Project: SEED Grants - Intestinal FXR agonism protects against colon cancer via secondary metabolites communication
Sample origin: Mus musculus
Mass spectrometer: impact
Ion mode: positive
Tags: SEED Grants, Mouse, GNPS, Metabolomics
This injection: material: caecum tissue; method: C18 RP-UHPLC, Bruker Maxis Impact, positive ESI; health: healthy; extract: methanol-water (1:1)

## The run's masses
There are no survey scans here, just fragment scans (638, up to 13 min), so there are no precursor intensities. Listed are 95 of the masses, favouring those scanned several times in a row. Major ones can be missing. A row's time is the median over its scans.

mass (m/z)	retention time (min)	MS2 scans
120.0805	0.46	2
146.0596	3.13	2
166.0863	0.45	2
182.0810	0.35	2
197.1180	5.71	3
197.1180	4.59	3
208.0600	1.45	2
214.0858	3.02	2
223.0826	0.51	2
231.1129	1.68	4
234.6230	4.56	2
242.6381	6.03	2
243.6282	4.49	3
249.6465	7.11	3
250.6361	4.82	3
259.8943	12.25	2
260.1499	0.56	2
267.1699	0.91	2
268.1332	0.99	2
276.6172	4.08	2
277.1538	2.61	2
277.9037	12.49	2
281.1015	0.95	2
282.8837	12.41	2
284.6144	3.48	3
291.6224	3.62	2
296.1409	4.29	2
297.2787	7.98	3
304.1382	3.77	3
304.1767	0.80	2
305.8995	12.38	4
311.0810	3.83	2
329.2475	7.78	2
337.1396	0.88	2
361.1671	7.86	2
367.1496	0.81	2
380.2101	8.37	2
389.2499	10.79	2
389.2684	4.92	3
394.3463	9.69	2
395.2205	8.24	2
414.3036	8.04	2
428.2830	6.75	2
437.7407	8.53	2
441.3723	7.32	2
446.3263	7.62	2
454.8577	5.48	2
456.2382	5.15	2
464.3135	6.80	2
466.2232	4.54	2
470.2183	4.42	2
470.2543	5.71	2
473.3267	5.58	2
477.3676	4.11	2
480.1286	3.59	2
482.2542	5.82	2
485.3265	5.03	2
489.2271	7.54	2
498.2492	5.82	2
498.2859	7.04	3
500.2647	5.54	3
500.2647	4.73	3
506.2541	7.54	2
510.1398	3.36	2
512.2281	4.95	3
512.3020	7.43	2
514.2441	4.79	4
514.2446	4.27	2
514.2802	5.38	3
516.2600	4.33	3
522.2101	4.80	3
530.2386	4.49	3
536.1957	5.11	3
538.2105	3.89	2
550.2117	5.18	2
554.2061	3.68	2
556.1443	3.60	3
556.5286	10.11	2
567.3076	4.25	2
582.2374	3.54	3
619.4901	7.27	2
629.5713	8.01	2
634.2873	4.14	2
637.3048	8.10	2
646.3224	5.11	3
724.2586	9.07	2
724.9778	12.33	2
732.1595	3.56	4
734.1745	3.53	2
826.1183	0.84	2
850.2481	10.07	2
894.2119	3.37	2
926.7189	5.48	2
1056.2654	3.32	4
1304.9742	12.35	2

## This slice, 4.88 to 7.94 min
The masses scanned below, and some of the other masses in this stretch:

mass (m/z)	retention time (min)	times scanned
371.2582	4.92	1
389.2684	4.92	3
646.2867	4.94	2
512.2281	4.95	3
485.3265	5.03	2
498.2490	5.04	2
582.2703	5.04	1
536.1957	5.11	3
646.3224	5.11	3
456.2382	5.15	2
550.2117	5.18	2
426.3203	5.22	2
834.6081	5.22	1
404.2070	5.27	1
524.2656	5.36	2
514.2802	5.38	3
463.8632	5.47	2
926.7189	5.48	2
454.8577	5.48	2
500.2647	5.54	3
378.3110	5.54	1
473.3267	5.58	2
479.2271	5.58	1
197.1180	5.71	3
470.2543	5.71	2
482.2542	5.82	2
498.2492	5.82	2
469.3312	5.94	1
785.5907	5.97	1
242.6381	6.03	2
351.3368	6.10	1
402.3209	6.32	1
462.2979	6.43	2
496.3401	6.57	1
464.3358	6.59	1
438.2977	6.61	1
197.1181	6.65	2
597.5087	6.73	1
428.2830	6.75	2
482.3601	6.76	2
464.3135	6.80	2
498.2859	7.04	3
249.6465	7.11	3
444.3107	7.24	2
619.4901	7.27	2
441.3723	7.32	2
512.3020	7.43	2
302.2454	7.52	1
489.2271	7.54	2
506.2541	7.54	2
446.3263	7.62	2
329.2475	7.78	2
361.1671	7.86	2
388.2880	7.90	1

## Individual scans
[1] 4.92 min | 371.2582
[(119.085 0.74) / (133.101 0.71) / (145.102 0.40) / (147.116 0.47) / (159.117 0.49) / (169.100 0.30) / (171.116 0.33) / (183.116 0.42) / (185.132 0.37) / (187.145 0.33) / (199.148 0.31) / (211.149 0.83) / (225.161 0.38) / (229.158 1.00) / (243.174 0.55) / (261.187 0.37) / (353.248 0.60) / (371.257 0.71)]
Composition C24H35O3+; not identified further. Estimated probability 1.00. Likely class: Steroids and steroid derivatives.
Assigned peaks:
  m/z 371.257 precursor
  m/z 353.248 C24H33O2+ (loss of H2O)
  m/z 243.174 C17H23O+
  m/z 229.158 C16H21O+
  m/z 211.149 C16H19+
  m/z 199.148 C15H19+
  m/z 185.132 C14H17+
  m/z 183.116 C14H15+
  m/z 171.116 C13H15+
  m/z 169.100 C13H13+
  m/z 159.117 C12H15+
  m/z 147.116 C11H15+
  m/z 145.102 C11H13+
  m/z 133.101 C10H13+
  m/z 119.085 C9H11+

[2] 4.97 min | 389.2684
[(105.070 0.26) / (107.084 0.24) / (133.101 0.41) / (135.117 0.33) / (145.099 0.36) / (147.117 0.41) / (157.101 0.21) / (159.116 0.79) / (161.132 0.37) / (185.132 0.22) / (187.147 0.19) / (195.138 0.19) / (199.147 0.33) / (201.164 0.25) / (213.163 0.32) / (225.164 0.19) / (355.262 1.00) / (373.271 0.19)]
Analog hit: 3a,4b,7a-trihydroxy-5b-cholanoic acid | CC(CCC(=O)O)C1CCC2C3C(O)CC4C(O)C(O)CCC4(C)C3CCC12C | [M+H-2H2O]+ | delta +15.9949 | +O. That gives C24H37O4+. Reads as an extra oxygen (hydroxylated or oxidized form). The formula is firmer than the structure.
Assigned peaks:
  m/z 225.164 C17H21+
  m/z 213.163 C16H21+
  m/z 201.164 C15H21+
  m/z 195.138 C12H19O2+
  m/z 187.147 C14H19+
  m/z 185.132 C14H17+
  m/z 161.132 C12H17+
  m/z 159.116 C12H15+
  m/z 157.101 C12H13+
  m/z 147.117 C11H15+
  m/z 135.117 C10H15+
  m/z 133.101 C10H13+
  m/z 105.070 C8H9+

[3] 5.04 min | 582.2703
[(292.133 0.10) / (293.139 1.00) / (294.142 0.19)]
Ranked ion formulas (unconfirmed): C27H45NNaO9S+ 0.46. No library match.

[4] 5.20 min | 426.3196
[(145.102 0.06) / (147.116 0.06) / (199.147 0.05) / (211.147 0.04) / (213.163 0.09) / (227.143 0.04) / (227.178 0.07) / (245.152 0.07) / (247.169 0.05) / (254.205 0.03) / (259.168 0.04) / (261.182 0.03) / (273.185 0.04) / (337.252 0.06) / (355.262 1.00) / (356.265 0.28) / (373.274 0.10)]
[M+NH4]+ of C24H40O5: cholic acid, CC(CCC(=O)O)C1CCC2C3C(O)CC4CC(O)CCC4(C)C3CC(O)C12C, or an isomer much like it. Estimated probability 0.97. Likely class: Steroids and steroid derivatives.
Chance of each structure for C24H40O5 [M+NH4]+:
  cholic acid, CC(CCC(=O)O)C1CCC2C3C(O)CC4CC(O)CCC4(C)C3CC(O)C12C (0.45)
  Muricholic acid, CC(CCC(=O)O)C1CCC2C3C(O)C(O)C4CC(O)CCC4(C)C3CCC12C (0.10)
  CC(CCC(=O)O)C1C(O)CC2C3C(O)CC4CCCCC4(C)C3CC(O)C21C (0.07)
  CC(CCC(=O)O)C1CC(O)C2C3CCC4CC(O)CCC4(C)C3C(O)CC12C (0.05)
  1,3,12-Trihydroxycholan-24-oic acid, CC(CCC(=O)O)C1CCC2C3CCC4CC(O)CC(O)C4(C)C3CC(O)C12C (0.04)
  other (0.29)
Assigned peaks:
  m/z 373.274 C24H37O3+ (loss of 2 H2O + NH3)
  m/z 355.262 C24H35O2+
  m/z 337.252 C24H33O+
  m/z 227.178 C17H23+
  m/z 213.163 C16H21+
  m/z 211.147 C16H19+
  m/z 199.147 C15H19+
  m/z 147.116 C11H15+
  m/z 145.102 C11H13+

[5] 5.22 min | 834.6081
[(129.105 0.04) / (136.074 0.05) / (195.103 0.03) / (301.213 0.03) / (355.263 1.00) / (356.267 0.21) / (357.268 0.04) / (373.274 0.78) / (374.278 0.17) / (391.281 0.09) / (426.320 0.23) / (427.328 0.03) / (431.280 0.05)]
Comes out with scan 4, and together they fit one molecule, C24H40O5, as [M+NH4]+ there and [2M+NH4]+ here. The ion is then C48H84NO10+.
Assigned peaks:
  m/z 426.320 C24H44NO5+
  m/z 373.274 C24H37O3+
  m/z 355.263 C24H35O2+

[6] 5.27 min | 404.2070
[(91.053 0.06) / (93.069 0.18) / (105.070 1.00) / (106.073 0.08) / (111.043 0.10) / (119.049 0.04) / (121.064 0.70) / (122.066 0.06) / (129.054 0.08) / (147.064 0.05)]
C22H30NO6+; most likely C22H26O6 as [M+NH4]+. No structure assigned. Estimated probability 0.95.
Chance of each structure for C22H26O6 [M+NH4]+:
  Cc1ccc(C2OC3COC(c4ccc(C)cc4)OC3C(C(O)CO)O2)cc1 (0.47)
  Cc1ccc(C2OCC(C(O)C(O)C3COC(c4ccc(C)cc4)O3)O2)cc1 (0.09)
  Cc1ccccc1C1OC2COC(c3ccccc3C)OC2C(C(O)CO)O1 (0.04)
  Cc1ccc(C2OCC(C3OC(c4ccc(C)cc4)OC3C(O)CO)O2)cc1 (0.03)
  other (0.37)
Assigned peaks:
  m/z 147.064 C6H11O4+
  m/z 129.054 C6H9O3+
  m/z 121.064 C8H9O+
  m/z 119.049 C8H7O+
  m/z 111.043 C6H7O2+
  m/z 105.070 C8H9+
  m/z 93.069 C7H9+
  m/z 91.053 C7H7+

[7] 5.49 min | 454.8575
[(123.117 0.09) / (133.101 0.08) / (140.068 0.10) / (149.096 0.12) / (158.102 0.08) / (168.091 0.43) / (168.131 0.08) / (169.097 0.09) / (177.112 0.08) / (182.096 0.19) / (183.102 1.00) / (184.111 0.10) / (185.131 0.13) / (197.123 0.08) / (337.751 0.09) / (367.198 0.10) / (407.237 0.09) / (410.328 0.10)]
Low-mass fragments fit 149.096 C10H13O+, 133.101 C10H13+, 123.117 C9H15+. No confident formula. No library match.

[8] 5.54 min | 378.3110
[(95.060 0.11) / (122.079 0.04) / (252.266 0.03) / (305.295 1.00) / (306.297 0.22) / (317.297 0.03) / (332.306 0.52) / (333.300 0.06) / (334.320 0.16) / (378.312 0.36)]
C22H40N3O2+; most likely C22H39N3O2 as [M+H]+. No structure assigned. Estimated probability 0.95.
Chance of each structure for C22H39N3O2 [M+H]+:
  CCCCCCCCCCCCCCCC1NC(C(=O)O)Cc2[nH]cnc21 (in silico) (0.19)
  other (0.81)
Assigned peaks:
  m/z 378.312 precursor
  m/z 334.320 C21H40N3+ (loss of CO2)
  m/z 332.306 C21H38N3+ (loss of CH2O2)
  m/z 305.295 C20H37N2+ (loss of C2H3NO2)
  m/z 95.060 C5H7N2+

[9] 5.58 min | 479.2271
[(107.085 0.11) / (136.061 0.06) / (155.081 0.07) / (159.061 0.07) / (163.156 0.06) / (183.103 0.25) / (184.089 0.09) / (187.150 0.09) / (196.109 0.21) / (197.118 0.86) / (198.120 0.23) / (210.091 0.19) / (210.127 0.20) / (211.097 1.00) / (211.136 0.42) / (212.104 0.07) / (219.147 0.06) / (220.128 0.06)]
Low-mass fragments fit 155.081 C7H11N2O2+, 107.085 C8H11+. No confident formula. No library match.

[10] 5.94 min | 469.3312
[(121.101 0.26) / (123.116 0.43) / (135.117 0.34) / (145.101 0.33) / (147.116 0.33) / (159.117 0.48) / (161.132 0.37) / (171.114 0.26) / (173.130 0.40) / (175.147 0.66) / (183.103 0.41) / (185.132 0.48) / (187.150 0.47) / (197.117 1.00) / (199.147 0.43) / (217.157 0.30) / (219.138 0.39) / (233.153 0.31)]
Composition C30H45O4+; not identified further. Estimated probability 0.97.
Assigned peaks:
  m/z 233.153 C15H21O2+
  m/z 219.138 C14H19O2+
  m/z 199.147 C15H19+
  m/z 197.117 C11H17O3+
  m/z 185.132 C14H17+
  m/z 175.147 C13H19+
  m/z 161.132 C12H17+
  m/z 159.117 C12H15+
  m/z 147.116 C11H15+
  m/z 145.101 C11H13+
  m/z 135.117 C10H15+
  m/z 123.116 C9H15+
  m/z 121.101 C9H13+

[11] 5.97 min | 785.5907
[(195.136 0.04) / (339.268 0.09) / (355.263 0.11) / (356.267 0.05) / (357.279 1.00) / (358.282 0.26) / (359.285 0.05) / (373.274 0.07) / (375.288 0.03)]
Composition C48H81O8+; not identified further. Estimated probability 1.00. Likely class: Steroids and steroid derivatives.
Assigned peaks:
  m/z 373.274 C24H37O3+
  m/z 357.279 C24H37O2+
  m/z 355.263 C24H35O2+
  m/z 339.268 C24H35O+

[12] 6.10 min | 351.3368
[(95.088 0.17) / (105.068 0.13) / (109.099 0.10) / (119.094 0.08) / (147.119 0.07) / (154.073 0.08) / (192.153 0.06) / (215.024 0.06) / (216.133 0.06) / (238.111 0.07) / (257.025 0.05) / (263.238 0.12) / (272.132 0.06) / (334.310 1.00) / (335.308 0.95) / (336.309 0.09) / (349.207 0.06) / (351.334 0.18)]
Tentatively the lipid FA 18:2 amide of putrescine (C22H42N2O, [M+H]+).

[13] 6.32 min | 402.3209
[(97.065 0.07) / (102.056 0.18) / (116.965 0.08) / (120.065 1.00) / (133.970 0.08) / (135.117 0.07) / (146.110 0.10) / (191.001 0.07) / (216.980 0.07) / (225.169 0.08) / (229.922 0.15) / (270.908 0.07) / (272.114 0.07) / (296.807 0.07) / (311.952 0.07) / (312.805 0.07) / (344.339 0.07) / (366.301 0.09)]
Composition C22H44NO5+; not identified further. Estimated probability 0.96. Likely class: Carboxylic acids and derivatives.
Assigned peaks:
  m/z 146.110 C11H14+•
  m/z 135.117 C10H15+
  m/z 120.065 C4H10NO3+
  m/z 102.056 C4H8NO2+
  m/z 97.065 C6H9O+

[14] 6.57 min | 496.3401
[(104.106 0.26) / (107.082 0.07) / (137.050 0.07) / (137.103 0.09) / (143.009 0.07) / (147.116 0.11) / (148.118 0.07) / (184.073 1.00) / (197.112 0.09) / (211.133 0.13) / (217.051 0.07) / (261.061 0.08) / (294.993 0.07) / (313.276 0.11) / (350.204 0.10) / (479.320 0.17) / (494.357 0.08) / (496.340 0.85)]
Fragments are those of a lysophosphatidylcholine. Mass fits LPC 16:0, C24H50NO7P, as [M+H]+.
Assigned peaks:
  m/z 496.340 precursor
  m/z 313.276 C22H35N+•
  m/z 211.133 C12H19O3+
  m/z 184.073 C5H15NO4P+
  m/z 147.116 C11H15+
  m/z 143.009 C2H8O5P+
  m/z 104.106 C5H14NO+

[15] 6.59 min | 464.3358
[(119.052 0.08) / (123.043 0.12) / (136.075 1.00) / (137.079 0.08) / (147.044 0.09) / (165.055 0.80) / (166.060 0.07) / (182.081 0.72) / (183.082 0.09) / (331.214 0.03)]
C27H46NO5+; most likely C27H45NO5 as [M+H]+. No structure assigned. Estimated probability 0.98.
Assigned peaks:
  m/z 182.081 C9H12NO3+
  m/z 165.055 C9H9O3+
  m/z 147.044 C9H7O2+
  m/z 136.075 C8H10NO+
  m/z 123.043 C7H7O2+

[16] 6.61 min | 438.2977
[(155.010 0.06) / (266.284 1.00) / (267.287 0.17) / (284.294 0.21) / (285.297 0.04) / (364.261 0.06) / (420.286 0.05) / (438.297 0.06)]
LPE O-16:1, C21H44NO6P, [M+H]+ (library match).
Assigned peaks:
  m/z 438.297 precursor
  m/z 420.286 C21H43NO5P+ (loss of H2O)
  m/z 364.261 C18H39NO4P+ (loss of C3H6O2)
  m/z 284.294 C18H38NO+
  m/z 266.284 C18H36N+
  m/z 155.010 C3H8O5P+

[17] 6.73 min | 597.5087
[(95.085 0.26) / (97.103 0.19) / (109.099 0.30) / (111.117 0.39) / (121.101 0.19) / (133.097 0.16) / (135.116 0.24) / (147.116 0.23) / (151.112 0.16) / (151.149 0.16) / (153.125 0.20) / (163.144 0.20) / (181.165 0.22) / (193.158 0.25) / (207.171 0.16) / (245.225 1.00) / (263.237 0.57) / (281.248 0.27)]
Composition C36H69O6+; not identified further.

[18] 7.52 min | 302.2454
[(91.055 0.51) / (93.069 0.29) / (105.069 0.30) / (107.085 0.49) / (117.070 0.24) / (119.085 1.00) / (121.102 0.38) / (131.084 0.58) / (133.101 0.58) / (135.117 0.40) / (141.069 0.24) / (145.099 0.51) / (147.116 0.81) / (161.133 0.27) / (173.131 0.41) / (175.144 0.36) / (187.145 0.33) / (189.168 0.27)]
Low-mass fragments fit 147.116 C11H15+, 135.117 C10H15+, 93.069 C7H9+. No confident formula. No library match.

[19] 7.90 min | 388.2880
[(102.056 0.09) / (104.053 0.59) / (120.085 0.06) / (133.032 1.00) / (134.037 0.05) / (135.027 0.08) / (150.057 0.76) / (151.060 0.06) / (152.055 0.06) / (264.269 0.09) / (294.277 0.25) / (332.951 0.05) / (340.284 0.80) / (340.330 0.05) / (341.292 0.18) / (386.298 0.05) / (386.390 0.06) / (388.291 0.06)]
Tentatively Met-C16:0, CCCCCCCCCCCCCCCC(=O)NC(CCSC)C(=O)O or a related isomer (C21H41NO3S, [M+H]+). Estimated probability 0.57. Likely class: Carboxylic acids and derivatives. This scan alone may not settle the call.
Assigned peaks:
  m/z 388.291 precursor
  m/z 340.284 C20H38NO3+ (loss of CH4S)
  m/z 264.269 C18H34N+
  m/z 133.032 C5H9O2S+
  m/z 104.053 C4H10NS+
  m/z 102.056 C4H8NO2+

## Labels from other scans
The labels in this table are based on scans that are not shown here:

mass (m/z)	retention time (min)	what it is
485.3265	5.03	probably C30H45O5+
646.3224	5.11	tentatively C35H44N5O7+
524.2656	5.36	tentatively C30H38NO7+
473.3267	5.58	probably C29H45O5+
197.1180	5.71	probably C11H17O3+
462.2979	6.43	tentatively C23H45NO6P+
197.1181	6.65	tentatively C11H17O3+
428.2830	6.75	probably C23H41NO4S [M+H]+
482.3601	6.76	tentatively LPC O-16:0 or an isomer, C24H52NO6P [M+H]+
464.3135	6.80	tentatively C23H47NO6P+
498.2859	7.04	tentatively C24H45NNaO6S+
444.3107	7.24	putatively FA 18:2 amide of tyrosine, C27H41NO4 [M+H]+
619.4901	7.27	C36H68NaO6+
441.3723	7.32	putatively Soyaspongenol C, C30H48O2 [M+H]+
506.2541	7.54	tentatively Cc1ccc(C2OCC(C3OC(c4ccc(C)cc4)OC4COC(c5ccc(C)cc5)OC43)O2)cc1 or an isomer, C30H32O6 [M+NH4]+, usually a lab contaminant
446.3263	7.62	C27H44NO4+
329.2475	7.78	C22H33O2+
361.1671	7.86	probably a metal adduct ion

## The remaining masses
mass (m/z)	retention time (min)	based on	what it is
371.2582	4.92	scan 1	C24H35O3+
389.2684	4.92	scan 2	C24H37O4+
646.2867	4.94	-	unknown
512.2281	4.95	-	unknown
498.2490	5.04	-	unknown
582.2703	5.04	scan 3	unknown
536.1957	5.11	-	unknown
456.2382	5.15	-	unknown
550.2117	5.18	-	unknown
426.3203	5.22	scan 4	cholic acid or an isomer, C24H40O5 [M+NH4]+
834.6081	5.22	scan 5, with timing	probably [2M+NH4]+ of the molecule that gives 426.3203 (cholic acid or an isomer)
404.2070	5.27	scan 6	probably C22H26O6 [M+NH4]+
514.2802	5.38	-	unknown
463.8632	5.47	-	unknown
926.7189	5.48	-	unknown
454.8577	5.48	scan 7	unknown
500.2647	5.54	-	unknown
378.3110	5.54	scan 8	probably C22H39N3O2 [M+H]+
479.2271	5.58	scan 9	unknown
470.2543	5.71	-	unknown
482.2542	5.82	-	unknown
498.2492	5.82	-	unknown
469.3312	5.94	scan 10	C30H45O4+
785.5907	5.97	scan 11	C48H81O8+
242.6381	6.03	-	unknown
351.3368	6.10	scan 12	tentatively FA 18:2 amide of putrescine, C22H42N2O [M+H]+
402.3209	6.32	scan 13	C22H44NO5+
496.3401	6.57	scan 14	LPC 16:0, C24H50NO7P [M+H]+
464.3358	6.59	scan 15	probably C27H45NO5 [M+H]+
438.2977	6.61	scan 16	putatively LPE O-16:1, C21H44NO6P [M+H]+
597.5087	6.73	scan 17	probably C36H69O6+
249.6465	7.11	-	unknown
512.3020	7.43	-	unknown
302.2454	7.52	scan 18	unknown
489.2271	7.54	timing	probably [M+H]+ of the molecule that gives 506.2541 (C30H32O6), usually a lab contaminant
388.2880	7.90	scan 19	tentatively Met-C16:0 or an isomer, C21H41NO3S [M+H]+

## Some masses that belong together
- At 5.22 min, 2 masses probably come from one molecule, cholic acid or an isomer (C24H40O5): 426.3203 [M+NH4]+ and 834.6081 [2M+NH4]+.
- At 7.54 min, 2 masses probably come from one molecule, tentatively Cc1ccc(C2OCC(C3OC(c4ccc(C)cc4)OC4COC(c5ccc(C)cc5)OC43)O2)cc1 or an isomer (C30H32O6), usually a lab contaminant: 506.2541 [M+NH4]+ and 489.2271 [M+H]+.